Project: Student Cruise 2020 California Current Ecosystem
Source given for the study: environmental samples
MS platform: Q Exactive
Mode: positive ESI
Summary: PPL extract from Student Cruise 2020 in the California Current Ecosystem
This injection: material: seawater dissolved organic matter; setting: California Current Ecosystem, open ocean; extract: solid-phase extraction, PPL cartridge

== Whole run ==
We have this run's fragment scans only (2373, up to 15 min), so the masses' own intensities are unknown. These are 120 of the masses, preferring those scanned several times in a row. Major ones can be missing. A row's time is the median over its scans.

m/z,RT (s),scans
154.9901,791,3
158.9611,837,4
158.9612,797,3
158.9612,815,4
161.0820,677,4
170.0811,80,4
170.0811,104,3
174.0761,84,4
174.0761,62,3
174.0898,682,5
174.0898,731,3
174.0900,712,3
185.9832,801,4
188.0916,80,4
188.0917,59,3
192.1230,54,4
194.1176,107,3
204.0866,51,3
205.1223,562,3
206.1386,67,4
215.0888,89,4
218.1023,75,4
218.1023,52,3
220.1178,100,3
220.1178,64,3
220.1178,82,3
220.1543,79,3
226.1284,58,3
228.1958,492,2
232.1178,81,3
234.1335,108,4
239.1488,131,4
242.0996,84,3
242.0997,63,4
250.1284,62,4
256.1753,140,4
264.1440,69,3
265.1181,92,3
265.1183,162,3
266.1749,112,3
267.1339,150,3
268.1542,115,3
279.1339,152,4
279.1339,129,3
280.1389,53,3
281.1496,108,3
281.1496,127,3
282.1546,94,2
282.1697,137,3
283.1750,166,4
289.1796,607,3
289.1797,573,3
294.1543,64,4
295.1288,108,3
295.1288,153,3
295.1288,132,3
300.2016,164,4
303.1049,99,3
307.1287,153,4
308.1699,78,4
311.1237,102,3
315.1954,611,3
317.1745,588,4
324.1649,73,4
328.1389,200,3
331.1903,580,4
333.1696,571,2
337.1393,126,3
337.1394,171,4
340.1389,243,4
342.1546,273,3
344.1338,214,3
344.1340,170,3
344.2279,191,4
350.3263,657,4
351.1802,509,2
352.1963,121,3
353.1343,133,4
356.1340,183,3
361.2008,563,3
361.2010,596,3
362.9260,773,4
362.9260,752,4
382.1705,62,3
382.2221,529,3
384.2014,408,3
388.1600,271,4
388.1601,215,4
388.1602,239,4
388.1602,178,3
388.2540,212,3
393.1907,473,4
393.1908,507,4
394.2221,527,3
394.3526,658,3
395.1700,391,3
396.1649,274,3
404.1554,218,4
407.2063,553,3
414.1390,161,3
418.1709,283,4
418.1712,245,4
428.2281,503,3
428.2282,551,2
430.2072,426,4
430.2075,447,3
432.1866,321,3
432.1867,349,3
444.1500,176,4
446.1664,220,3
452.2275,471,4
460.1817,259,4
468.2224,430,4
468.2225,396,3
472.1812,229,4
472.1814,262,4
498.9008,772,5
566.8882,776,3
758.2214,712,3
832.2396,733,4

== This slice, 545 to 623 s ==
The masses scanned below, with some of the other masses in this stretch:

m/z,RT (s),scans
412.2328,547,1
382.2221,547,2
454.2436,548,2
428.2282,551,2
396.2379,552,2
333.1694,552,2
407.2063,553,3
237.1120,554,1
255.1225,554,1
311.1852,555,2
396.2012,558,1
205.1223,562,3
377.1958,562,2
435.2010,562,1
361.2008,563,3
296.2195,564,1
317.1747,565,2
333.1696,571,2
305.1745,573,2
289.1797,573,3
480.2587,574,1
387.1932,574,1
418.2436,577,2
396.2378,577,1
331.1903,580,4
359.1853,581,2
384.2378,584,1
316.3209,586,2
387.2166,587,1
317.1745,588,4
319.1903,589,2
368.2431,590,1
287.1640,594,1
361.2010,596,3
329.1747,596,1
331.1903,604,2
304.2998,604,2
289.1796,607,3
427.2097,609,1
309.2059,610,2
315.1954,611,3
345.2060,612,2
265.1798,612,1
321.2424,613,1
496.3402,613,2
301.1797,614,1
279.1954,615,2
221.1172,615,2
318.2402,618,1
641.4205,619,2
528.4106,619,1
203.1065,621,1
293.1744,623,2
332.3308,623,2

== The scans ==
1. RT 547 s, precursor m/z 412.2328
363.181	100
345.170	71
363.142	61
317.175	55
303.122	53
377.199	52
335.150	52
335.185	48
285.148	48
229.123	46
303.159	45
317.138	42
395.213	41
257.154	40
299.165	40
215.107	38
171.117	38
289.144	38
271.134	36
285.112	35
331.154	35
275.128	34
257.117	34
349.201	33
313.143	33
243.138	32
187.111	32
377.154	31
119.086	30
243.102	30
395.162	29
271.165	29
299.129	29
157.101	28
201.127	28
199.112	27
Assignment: Ion C21H34NO7+, likely [M+NH4]+ of C21H30O7; structure open.

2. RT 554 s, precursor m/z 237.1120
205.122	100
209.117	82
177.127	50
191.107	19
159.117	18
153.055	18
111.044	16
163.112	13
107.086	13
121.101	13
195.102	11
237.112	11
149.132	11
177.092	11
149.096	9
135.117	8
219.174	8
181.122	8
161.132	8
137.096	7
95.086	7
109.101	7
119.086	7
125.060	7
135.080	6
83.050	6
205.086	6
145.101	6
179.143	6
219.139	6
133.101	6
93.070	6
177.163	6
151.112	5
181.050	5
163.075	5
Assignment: Ion formula C13H17O4+; adduct and structure open. (p = 0.99).
Peak assignments:
- m/z 237.112 precursor
- m/z 209.117 C12H17O3+ (loss of CO)
- m/z 205.086 C12H13O3+ (loss of CH4O)
- m/z 195.102 C11H15O3+ (loss of C2H2O)
- m/z 191.107 C12H15O2+ (loss of CH2O2)
- m/z 181.122 C11H17O2+ (loss of C2O2)
- m/z 181.050 C9H9O4+ (loss of C4H8)
- m/z 177.092 C11H13O2+ (loss of C2H4O2)
- m/z 163.112 C11H15O+ (loss of C2H2O3)
- m/z 163.075 C10H11O2+ (loss of C3H6O2)
- m/z 159.117 C12H15+ (loss of CH2O4)
- m/z 153.055 C8H9O3+ (loss of C5H8O)
- m/z 151.112 C10H15O+ (loss of C3H2O3)
- m/z 149.132 C11H17+ (loss of C2O4)
- m/z 149.096 C10H13O+ (loss of C3H4O3)
- m/z 145.101 C11H13+ (loss of C2H4O4)
- m/z 137.096 C9H13O+
- m/z 135.117 C10H15+
- m/z 135.080 C9H11O+
- m/z 133.101 C10H13+
- m/z 125.060 C7H9O2+
- m/z 121.101 C9H13+
- m/z 119.086 C9H11+
- m/z 111.044 C6H7O2+
- m/z 109.101 C8H13+
- m/z 107.086 C8H11+
- m/z 95.086 C7H11+
- m/z 93.070 C7H9+
- m/z 83.050 C5H7O+

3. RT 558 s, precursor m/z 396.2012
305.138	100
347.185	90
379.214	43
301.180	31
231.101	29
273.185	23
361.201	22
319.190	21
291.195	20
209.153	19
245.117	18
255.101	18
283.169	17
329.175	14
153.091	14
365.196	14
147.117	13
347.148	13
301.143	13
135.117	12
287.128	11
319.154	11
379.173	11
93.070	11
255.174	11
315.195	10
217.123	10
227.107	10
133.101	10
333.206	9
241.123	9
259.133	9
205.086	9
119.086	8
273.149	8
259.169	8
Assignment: Ion C20H30NO7+, likely [M+NH4]+ of C20H26O7; structure open.

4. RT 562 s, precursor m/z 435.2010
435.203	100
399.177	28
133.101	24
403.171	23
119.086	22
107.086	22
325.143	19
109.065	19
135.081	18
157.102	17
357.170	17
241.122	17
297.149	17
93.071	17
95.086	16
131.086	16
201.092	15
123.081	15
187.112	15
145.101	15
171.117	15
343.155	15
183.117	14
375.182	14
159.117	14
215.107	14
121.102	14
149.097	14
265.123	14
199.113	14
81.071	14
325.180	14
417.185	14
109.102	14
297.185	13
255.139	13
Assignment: Ion C23H31O8+, likely [M+H]+ of C23H30O8; structure open. This scan alone may not settle the call. (p = 0.82).
Peak assignments:
- m/z 435.203 precursor
- m/z 375.182 C21H27O6+ (loss of C2H4O2)
- m/z 357.170 C21H25O5+ (loss of C2H6O3)
- m/z 343.155 C20H23O5+ (loss of C3H8O3)
- m/z 325.180 C21H25O3+
- m/z 297.185 C20H25O2+
- m/z 297.149 C19H21O3+
- m/z 255.139 C17H19O2+
- m/z 241.122 C16H17O2+
- m/z 215.107 C14H15O2+
- m/z 201.092 C13H13O2+
- m/z 199.113 C14H15O+
- m/z 187.112 C13H15O+
- m/z 183.117 C14H15+
- m/z 171.117 C13H15+
- m/z 159.117 C12H15+
- m/z 157.102 C12H13+
- m/z 149.097 C10H13O+
- m/z 145.101 C11H13+
- m/z 135.081 C9H11O+
- m/z 133.101 C10H13+
- m/z 131.086 C10H11+
- m/z 123.081 C8H11O+
- m/z 121.102 C9H13+
- m/z 119.086 C9H11+
- m/z 109.102 C8H13+
- m/z 109.065 C7H9O+
- m/z 107.086 C8H11+
- m/z 95.086 C7H11+
- m/z 93.071 C7H9+
- m/z 81.071 C6H9+

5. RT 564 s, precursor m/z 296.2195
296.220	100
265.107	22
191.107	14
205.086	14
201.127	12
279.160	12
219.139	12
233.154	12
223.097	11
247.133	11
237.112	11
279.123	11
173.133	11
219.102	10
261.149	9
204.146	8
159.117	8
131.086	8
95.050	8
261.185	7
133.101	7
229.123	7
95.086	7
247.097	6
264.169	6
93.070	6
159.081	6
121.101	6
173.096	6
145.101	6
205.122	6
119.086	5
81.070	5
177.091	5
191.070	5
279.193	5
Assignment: Neutral losses: NH3 to 279.193. Small ions: 95.086 C7H11+, 95.050 C6H7O+, 93.070 C7H9+, 81.070 C6H9+.

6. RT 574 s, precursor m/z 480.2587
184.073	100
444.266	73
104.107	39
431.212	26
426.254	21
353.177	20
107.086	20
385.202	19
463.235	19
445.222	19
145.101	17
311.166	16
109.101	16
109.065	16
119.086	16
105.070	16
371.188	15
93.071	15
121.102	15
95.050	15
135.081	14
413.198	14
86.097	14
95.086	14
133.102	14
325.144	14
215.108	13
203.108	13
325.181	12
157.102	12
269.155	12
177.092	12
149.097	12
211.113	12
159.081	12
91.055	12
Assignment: Neutral losses: H2O + NH3 to 445.222. Small ions: 157.102 C12H13+, 149.097 C10H13O+, 145.101 C11H13+, 135.081 C9H11O+, 133.102 C10H13+, 121.102 C9H13+, 119.086 C9H11+, 109.101 C8H13+, 109.065 C7H9O+, 107.086 C8H11+, 105.070 C8H9+, 104.107 C5H14NO+, 95.086 C7H11+, 95.050 C6H7O+, 93.071 C7H9+, 91.055 C7H7+.

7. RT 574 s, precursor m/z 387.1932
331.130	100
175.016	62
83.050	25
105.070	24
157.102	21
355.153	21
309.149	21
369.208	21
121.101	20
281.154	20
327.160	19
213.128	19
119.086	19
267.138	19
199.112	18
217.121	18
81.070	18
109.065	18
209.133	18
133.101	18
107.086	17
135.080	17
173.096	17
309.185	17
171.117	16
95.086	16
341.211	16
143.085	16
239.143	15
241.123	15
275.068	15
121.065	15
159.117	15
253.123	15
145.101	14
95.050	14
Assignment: Tentative composition C21H32KO4+. (p = 0.66).
Peak assignments:
- m/z 213.128 C15H17O+
- m/z 209.133 C16H17+
- m/z 199.112 C14H15O+
- m/z 175.016 C8H8KO2+
- m/z 173.096 C12H13O+
- m/z 171.117 C13H15+
- m/z 159.117 C12H15+
- m/z 157.102 C12H13+
- m/z 145.101 C11H13+
- m/z 143.085 C11H11+
- m/z 135.080 C9H11O+
- m/z 133.101 C10H13+
- m/z 121.101 C9H13+
- m/z 121.065 C8H9O+
- m/z 119.086 C9H11+
- m/z 109.065 C7H9O+
- m/z 107.086 C8H11+
- m/z 105.070 C8H9+
- m/z 95.086 C7H11+
- m/z 95.050 C6H7O+
- m/z 83.050 C5H7O+
- m/z 81.070 C6H9+

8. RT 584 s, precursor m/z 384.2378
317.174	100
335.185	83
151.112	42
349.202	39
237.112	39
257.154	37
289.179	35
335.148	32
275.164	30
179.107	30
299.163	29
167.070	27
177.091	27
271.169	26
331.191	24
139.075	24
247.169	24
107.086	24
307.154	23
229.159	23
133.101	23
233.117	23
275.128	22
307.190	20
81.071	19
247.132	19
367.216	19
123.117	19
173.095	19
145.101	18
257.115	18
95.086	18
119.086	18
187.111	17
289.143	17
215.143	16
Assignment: Ion C20H34NO6+, likely [M+NH4]+ of C20H30O6; structure open. (p = 0.98).
Peak assignments:
- m/z 349.202 C20H29O5+ (loss of H2O + NH3)
- m/z 335.185 C19H27O5+
- m/z 331.191 C20H27O4+ (loss of 2 H2O + NH3)
- m/z 307.190 C18H27O4+ (loss of C2H7NO2)
- m/z 275.164 C17H23O3+
- m/z 257.154 C17H21O2+
- m/z 247.169 C16H23O2+
- m/z 179.107 C11H15O2+
- m/z 177.091 C11H13O2+
- m/z 167.070 C9H11O3+
- m/z 151.112 C10H15O+
- m/z 145.101 C11H13+
- m/z 139.075 C8H11O2+
- m/z 133.101 C10H13+
- m/z 123.117 C9H15+
- m/z 119.086 C9H11+
- m/z 107.086 C8H11+
- m/z 95.086 C7H11+
- m/z 81.071 C6H9+

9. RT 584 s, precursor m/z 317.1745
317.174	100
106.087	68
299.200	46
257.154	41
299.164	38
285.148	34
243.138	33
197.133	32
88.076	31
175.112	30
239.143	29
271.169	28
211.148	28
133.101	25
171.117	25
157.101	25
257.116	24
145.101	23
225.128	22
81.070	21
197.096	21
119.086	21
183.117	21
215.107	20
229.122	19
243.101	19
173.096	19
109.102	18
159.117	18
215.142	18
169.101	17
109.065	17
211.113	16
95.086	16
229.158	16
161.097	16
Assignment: Ion formula C19H25O4+; adduct and structure open. (p = 1.00).
Peak assignments:
- m/z 317.174 precursor
- m/z 285.148 C18H21O3+ (loss of CH4O)
- m/z 271.169 C18H23O2+ (loss of CH2O2)
- m/z 257.154 C17H21O2+ (loss of C2H4O2)
- m/z 243.138 C16H19O2+ (loss of C3H6O2)
- m/z 239.143 C17H19O+ (loss of C2H6O3)
- m/z 229.122 C15H17O2+ (loss of C4H8O2)
- m/z 225.128 C16H17O+ (loss of C3H8O3)
- m/z 215.107 C14H15O2+
- m/z 211.148 C16H19+
- m/z 211.113 C15H15O+
- m/z 197.133 C15H17+
- m/z 197.096 C14H13O+
- m/z 183.117 C14H15+
- m/z 175.112 C12H15O+
- m/z 173.096 C12H13O+
- m/z 171.117 C13H15+
- m/z 169.101 C13H13+
- m/z 161.097 C11H13O+
- m/z 159.117 C12H15+
- m/z 157.101 C12H13+
- m/z 145.101 C11H13+
- m/z 133.101 C10H13+
- m/z 119.086 C9H11+
- m/z 109.102 C8H13+
- m/z 109.065 C7H9O+
- m/z 95.086 C7H11+
- m/z 81.070 C6H9+

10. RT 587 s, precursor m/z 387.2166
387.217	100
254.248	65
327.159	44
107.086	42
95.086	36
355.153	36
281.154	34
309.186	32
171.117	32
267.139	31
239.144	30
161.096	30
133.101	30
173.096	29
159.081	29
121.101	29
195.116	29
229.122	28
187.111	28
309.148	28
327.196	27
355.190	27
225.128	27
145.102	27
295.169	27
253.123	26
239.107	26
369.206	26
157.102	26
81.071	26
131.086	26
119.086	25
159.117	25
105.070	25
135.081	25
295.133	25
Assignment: Ion formula C23H31O5+; adduct and structure open. (p = 0.97).
Peak assignments:
- m/z 387.217 precursor
- m/z 369.206 C23H29O4+ (loss of H2O)
- m/z 355.190 C22H27O4+ (loss of CH4O)
- m/z 327.196 C21H27O3+ (loss of C2H4O2)
- m/z 327.159 C20H23O4+ (loss of C3H8O)
- m/z 309.186 C21H25O2+ (loss of C2H6O3)
- m/z 281.154 C19H21O2+
- m/z 267.139 C18H19O2+
- m/z 253.123 C17H17O2+
- m/z 239.144 C17H19O+
- m/z 239.107 C16H15O2+
- m/z 225.128 C16H17O+
- m/z 187.111 C13H15O+
- m/z 173.096 C12H13O+
- m/z 171.117 C13H15+
- m/z 161.096 C11H13O+
- m/z 159.117 C12H15+
- m/z 159.081 C11H11O+
- m/z 157.102 C12H13+
- m/z 145.102 C11H13+
- m/z 135.081 C9H11O+
- m/z 133.101 C10H13+
- m/z 131.086 C10H11+
- m/z 121.101 C9H13+
- m/z 119.086 C9H11+
- m/z 107.086 C8H11+
- m/z 105.070 C8H9+
- m/z 95.086 C7H11+
- m/z 81.071 C6H9+

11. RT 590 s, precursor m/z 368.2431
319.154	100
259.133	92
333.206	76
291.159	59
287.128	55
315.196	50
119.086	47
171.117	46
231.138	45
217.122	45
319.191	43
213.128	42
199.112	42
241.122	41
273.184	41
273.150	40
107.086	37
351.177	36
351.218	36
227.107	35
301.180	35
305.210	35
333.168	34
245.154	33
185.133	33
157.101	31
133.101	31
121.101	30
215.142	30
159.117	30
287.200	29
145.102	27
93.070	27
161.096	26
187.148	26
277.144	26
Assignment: Ion C20H34NO5+, likely [M+NH4]+ of C20H30O5; structure open. (p = 0.97).
Peak assignments:
- m/z 351.218 C20H31O5+ (loss of NH3)
- m/z 333.206 C20H29O4+ (loss of H2O + NH3)
- m/z 319.191 C19H27O4+
- m/z 315.196 C20H27O3+ (loss of 2 H2O + NH3)
- m/z 301.180 C19H25O3+
- m/z 291.159 C17H23O4+
- m/z 273.150 C17H21O3+
- m/z 199.112 C14H15O+
- m/z 187.148 C14H19+
- m/z 185.133 C14H17+
- m/z 171.117 C13H15+
- m/z 161.096 C11H13O+
- m/z 159.117 C12H15+
- m/z 157.101 C12H13+
- m/z 145.102 C11H13+
- m/z 133.101 C10H13+
- m/z 121.101 C9H13+
- m/z 119.086 C9H11+
- m/z 107.086 C8H11+
- m/z 93.070 C7H9+

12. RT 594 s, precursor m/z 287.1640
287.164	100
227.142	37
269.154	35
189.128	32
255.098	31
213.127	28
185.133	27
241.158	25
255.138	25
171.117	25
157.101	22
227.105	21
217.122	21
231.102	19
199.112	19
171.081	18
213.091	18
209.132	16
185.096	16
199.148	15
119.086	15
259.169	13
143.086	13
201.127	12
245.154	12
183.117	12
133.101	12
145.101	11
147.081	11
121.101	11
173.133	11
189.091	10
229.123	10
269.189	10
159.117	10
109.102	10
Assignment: Ion formula C18H23O3+; adduct and structure open. (p = 1.00).
Peak assignments:
- m/z 287.164 precursor
- m/z 269.154 C18H21O2+ (loss of H2O)
- m/z 259.169 C17H23O2+ (loss of CO)
- m/z 245.154 C16H21O2+ (loss of C2H2O)
- m/z 241.158 C17H21O+ (loss of CH2O2)
- m/z 231.102 C14H15O3+ (loss of C4H8)
- m/z 229.123 C15H17O2+ (loss of C3H6O)
- m/z 217.122 C14H17O2+ (loss of C4H6O)
- m/z 213.127 C15H17O+ (loss of C3H6O2)
- m/z 213.091 C14H13O2+ (loss of C4H10O)
- m/z 209.132 C16H17+ (loss of C2H6O3)
- m/z 201.127 C14H17O+ (loss of C4H6O2)
- m/z 199.148 C15H19+ (loss of C3H4O3)
- m/z 199.112 C14H15O+ (loss of C4H8O2)
- m/z 189.128 C13H17O+ (loss of C5H6O2)
- m/z 189.091 C12H13O2+ (loss of C6H10O)
- m/z 185.133 C14H17+
- m/z 185.096 C13H13O+
- m/z 183.117 C14H15+
- m/z 173.133 C13H17+
- m/z 171.117 C13H15+
- m/z 171.081 C12H11O+
- m/z 159.117 C12H15+
- m/z 157.101 C12H13+
- m/z 147.081 C10H11O+
- m/z 145.101 C11H13+
- m/z 143.086 C11H11+
- m/z 133.101 C10H13+
- m/z 121.101 C9H13+
- m/z 119.086 C9H11+
- m/z 109.102 C8H13+

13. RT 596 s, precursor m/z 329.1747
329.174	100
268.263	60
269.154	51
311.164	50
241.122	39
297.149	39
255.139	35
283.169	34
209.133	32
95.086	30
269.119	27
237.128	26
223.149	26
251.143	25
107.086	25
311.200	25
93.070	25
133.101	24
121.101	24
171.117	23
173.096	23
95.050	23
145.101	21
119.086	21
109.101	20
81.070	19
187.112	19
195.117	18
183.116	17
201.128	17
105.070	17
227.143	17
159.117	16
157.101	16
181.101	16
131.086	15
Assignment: Ion formula C20H25O4+; adduct and structure open. (p = 1.00).
Peak assignments:
- m/z 329.174 precursor
- m/z 311.164 C20H23O3+ (loss of H2O)
- m/z 297.149 C19H21O3+ (loss of CH4O)
- m/z 283.169 C19H23O2+ (loss of CH2O2)
- m/z 269.154 C18H21O2+ (loss of C2H4O2)
- m/z 269.119 C17H17O3+ (loss of C3H8O)
- m/z 255.139 C17H19O2+ (loss of C3H6O2)
- m/z 251.143 C18H19O+ (loss of C2H6O3)
- m/z 241.122 C16H17O2+ (loss of C4H8O2)
- m/z 237.128 C17H17O+ (loss of C3H8O3)
- m/z 227.143 C16H19O+
- m/z 223.149 C17H19+
- m/z 209.133 C16H17+
- m/z 201.128 C14H17O+
- m/z 195.117 C15H15+
- m/z 187.112 C13H15O+
- m/z 181.101 C14H13+
- m/z 173.096 C12H13O+
- m/z 171.117 C13H15+
- m/z 159.117 C12H15+
- m/z 157.101 C12H13+
- m/z 145.101 C11H13+
- m/z 133.101 C10H13+
- m/z 131.086 C10H11+
- m/z 121.101 C9H13+
- m/z 119.086 C9H11+
- m/z 109.101 C8H13+
- m/z 107.086 C8H11+
- m/z 105.070 C8H9+
- m/z 95.086 C7H11+
- m/z 95.050 C6H7O+
- m/z 93.070 C7H9+
- m/z 81.070 C6H9+

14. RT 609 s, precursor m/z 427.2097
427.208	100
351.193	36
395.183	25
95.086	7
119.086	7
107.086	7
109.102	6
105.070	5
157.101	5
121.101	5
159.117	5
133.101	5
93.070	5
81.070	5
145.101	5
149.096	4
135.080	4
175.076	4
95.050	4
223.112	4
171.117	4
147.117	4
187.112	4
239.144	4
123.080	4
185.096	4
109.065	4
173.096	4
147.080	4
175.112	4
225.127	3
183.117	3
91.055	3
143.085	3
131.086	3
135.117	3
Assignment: Ion C23H32NaO6+, likely [M+Na]+ of C23H32O6; structure open. (p = 0.82).
Peak assignments:
- m/z 427.208 precursor
- m/z 395.183 C22H28NaO5+ (loss of CH4O)
- m/z 351.193 C21H28NaO3+ (loss of C2H4O3)
- m/z 239.144 C17H19O+
- m/z 223.112 C16H15O+
- m/z 187.112 C13H15O+
- m/z 185.096 C13H13O+
- m/z 183.117 C14H15+
- m/z 175.112 C12H15O+
- m/z 175.076 C11H11O2+
- m/z 173.096 C12H13O+
- m/z 171.117 C13H15+
- m/z 159.117 C12H15+
- m/z 157.101 C12H13+
- m/z 149.096 C10H13O+
- m/z 147.117 C11H15+
- m/z 147.080 C10H11O+
- m/z 145.101 C11H13+
- m/z 143.085 C11H11+
- m/z 135.117 C10H15+
- m/z 135.080 C9H11O+
- m/z 133.101 C10H13+
- m/z 131.086 C10H11+
- m/z 123.080 C8H11O+
- m/z 121.101 C9H13+
- m/z 119.086 C9H11+
- m/z 109.102 C8H13+
- m/z 109.065 C7H9O+
- m/z 107.086 C8H11+
- m/z 105.070 C8H9+
- m/z 95.086 C7H11+
- m/z 95.050 C6H7O+
- m/z 93.070 C7H9+
- m/z 91.055 C7H7+
- m/z 81.070 C6H9+

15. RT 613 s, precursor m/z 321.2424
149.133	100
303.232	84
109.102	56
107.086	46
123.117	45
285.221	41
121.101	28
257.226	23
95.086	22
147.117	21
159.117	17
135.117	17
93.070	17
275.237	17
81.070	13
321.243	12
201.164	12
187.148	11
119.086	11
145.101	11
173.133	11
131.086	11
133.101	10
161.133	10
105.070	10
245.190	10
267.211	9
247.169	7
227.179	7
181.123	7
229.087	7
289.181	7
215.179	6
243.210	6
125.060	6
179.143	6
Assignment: Ion C20H33O3+, likely [M+H]+ of C20H32O3; structure open. (p = 0.84). Likely class: Prenol lipids.
Peak assignments:
- m/z 321.243 precursor
- m/z 285.221 C20H29O+ (loss of 2 H2O)
- m/z 275.237 C19H31O+ (loss of CH2O2)
- m/z 267.211 C20H27+ (loss of 3 H2O)
- m/z 257.226 C19H29+ (loss of CH2O2 + H2O)
- m/z 245.190 C17H25O+ (loss of C3H8O2)
- m/z 243.210 C18H27+ (loss of C2H6O3)
- m/z 227.179 C17H23+
- m/z 215.179 C16H23+
- m/z 201.164 C15H21+
- m/z 187.148 C14H19+
- m/z 181.123 C11H17O2+
- m/z 179.143 C12H19O+
- m/z 173.133 C13H17+
- m/z 161.133 C12H17+
- m/z 159.117 C12H15+
- m/z 149.133 C11H17+
- m/z 147.117 C11H15+
- m/z 145.101 C11H13+
- m/z 135.117 C10H15+
- m/z 133.101 C10H13+
- m/z 131.086 C10H11+
- m/z 125.060 C7H9O2+
- m/z 123.117 C9H15+
- m/z 121.101 C9H13+
- m/z 119.086 C9H11+
- m/z 109.102 C8H13+
- m/z 107.086 C8H11+
- m/z 105.070 C8H9+
- m/z 95.086 C7H11+
- m/z 93.070 C7H9+
- m/z 81.070 C6H9+

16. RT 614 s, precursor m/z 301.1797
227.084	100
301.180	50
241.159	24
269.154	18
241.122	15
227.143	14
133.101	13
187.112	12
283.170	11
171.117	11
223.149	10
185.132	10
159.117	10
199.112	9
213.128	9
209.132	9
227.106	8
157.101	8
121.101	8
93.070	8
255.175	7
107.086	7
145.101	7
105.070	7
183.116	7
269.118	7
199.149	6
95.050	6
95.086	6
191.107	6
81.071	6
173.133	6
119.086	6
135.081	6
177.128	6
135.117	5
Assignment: Ion formula C19H25O3+; adduct and structure open.

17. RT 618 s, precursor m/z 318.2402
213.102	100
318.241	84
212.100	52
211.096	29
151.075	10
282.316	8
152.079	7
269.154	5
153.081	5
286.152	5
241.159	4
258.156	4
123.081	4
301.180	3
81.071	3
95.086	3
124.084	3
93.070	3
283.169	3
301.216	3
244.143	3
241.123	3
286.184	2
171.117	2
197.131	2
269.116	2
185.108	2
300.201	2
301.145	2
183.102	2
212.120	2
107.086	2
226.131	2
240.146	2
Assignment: Ion formula C18H33NNaO2+; adduct and structure open. Another ion of the same compound would help confirm this. Some main peaks are unassigned, so the spectrum may be mixed.

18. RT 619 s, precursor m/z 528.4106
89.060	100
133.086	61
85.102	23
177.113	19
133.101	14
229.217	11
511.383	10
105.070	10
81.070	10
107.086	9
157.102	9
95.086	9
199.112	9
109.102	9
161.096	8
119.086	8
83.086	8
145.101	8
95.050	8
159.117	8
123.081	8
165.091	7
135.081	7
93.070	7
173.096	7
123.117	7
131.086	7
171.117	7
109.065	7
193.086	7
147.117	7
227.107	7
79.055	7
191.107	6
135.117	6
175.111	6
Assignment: Ion C26H58NO9+, likely [M+NH4]+ of C26H54O9; structure open. (p = 0.74). Likely class: Organooxygen compounds.
Peak assignments:
- m/z 229.217 C14H29O2+
- m/z 199.112 C14H15O+
- m/z 193.086 C11H13O3+
- m/z 191.107 C12H15O2+
- m/z 177.113 C8H17O4+
- m/z 175.111 C12H15O+
- m/z 173.096 C12H13O+
- m/z 171.117 C13H15+
- m/z 165.091 C10H13O2+
- m/z 161.096 C11H13O+
- m/z 159.117 C12H15+
- m/z 157.102 C12H13+
- m/z 147.117 C11H15+
- m/z 145.101 C11H13+
- m/z 135.117 C10H15+
- m/z 135.081 C9H11O+
- m/z 133.101 C10H13+
- m/z 133.086 C6H13O3+
- m/z 131.086 C10H11+
- m/z 123.117 C9H15+
- m/z 123.081 C8H11O+
- m/z 119.086 C9H11+
- m/z 109.102 C8H13+
- m/z 109.065 C7H9O+
- m/z 107.086 C8H11+
- m/z 105.070 C8H9+
- m/z 95.086 C7H11+
- m/z 95.050 C6H7O+
- m/z 93.070 C7H9+
- m/z 89.060 C4H9O2+
- m/z 85.102 C6H13+
- m/z 83.086 C6H11+
- m/z 81.070 C6H9+
- m/z 79.055 C6H7+
Possible structures for C26H54O9 [M+NH4]+ (probability):
- 0.45 CCCCCCCCCCOCCOCCOCCOCCOCCOCCOCCOCCO
- 0.55 none of these

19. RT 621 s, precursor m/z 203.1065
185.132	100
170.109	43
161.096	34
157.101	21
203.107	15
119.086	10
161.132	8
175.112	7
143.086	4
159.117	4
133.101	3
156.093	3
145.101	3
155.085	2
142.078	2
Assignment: Ion formula C13H15O2+; adduct and structure open.

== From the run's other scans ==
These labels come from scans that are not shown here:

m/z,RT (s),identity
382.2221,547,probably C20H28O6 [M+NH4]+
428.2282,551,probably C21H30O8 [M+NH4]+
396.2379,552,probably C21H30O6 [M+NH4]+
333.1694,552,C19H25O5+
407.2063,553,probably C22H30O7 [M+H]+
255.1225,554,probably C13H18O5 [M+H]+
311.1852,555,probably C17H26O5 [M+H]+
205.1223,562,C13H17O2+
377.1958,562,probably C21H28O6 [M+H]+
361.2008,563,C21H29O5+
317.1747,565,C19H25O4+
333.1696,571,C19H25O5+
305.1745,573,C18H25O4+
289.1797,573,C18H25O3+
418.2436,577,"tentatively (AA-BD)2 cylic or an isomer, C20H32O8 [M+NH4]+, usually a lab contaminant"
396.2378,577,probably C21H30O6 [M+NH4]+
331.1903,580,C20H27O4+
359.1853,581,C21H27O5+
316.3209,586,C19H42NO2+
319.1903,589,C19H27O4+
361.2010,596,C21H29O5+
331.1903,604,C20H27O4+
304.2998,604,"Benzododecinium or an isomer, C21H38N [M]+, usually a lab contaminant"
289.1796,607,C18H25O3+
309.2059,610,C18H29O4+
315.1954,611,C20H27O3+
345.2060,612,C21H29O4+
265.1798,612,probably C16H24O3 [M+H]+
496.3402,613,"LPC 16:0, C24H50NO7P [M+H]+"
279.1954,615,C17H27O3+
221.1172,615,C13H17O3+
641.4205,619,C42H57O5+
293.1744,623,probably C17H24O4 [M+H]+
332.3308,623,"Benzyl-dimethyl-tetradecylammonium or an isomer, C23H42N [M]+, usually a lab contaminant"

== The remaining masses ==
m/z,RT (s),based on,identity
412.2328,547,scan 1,probably C21H30O7 [M+NH4]+
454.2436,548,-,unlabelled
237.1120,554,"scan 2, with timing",probably [M+H-H2O]+ of the molecule that gives 255.1225 (C13H18O5)
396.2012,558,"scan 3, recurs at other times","probably C20H26O7 [M+NH4]+ (perhaps background, or a peak's tail)"
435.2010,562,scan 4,probably C23H30O8 [M+H]+
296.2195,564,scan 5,unlabelled
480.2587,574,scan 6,unlabelled
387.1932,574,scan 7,tentatively C21H32KO4+
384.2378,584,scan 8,probably C20H30O6 [M+NH4]+
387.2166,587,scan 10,C23H31O5+
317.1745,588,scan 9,C19H25O4+
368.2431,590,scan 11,probably C20H30O5 [M+NH4]+
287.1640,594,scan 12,C18H23O3+
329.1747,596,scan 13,C20H25O4+
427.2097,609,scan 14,probably C23H32O6 [M+Na]+
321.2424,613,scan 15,probably C20H32O3 [M+H]+
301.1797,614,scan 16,probably C19H25O3+
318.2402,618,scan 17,probably C18H33NNaO2+ (the spectrum may be mixed)
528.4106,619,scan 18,probably C26H54O9 [M+NH4]+
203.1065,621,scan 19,probably C13H15O2+

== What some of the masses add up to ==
- At 554 s, 2 masses probably come from one molecule, C13H18O5: 255.1225 [M+H]+ and 237.1120 [M+H-H2O]+.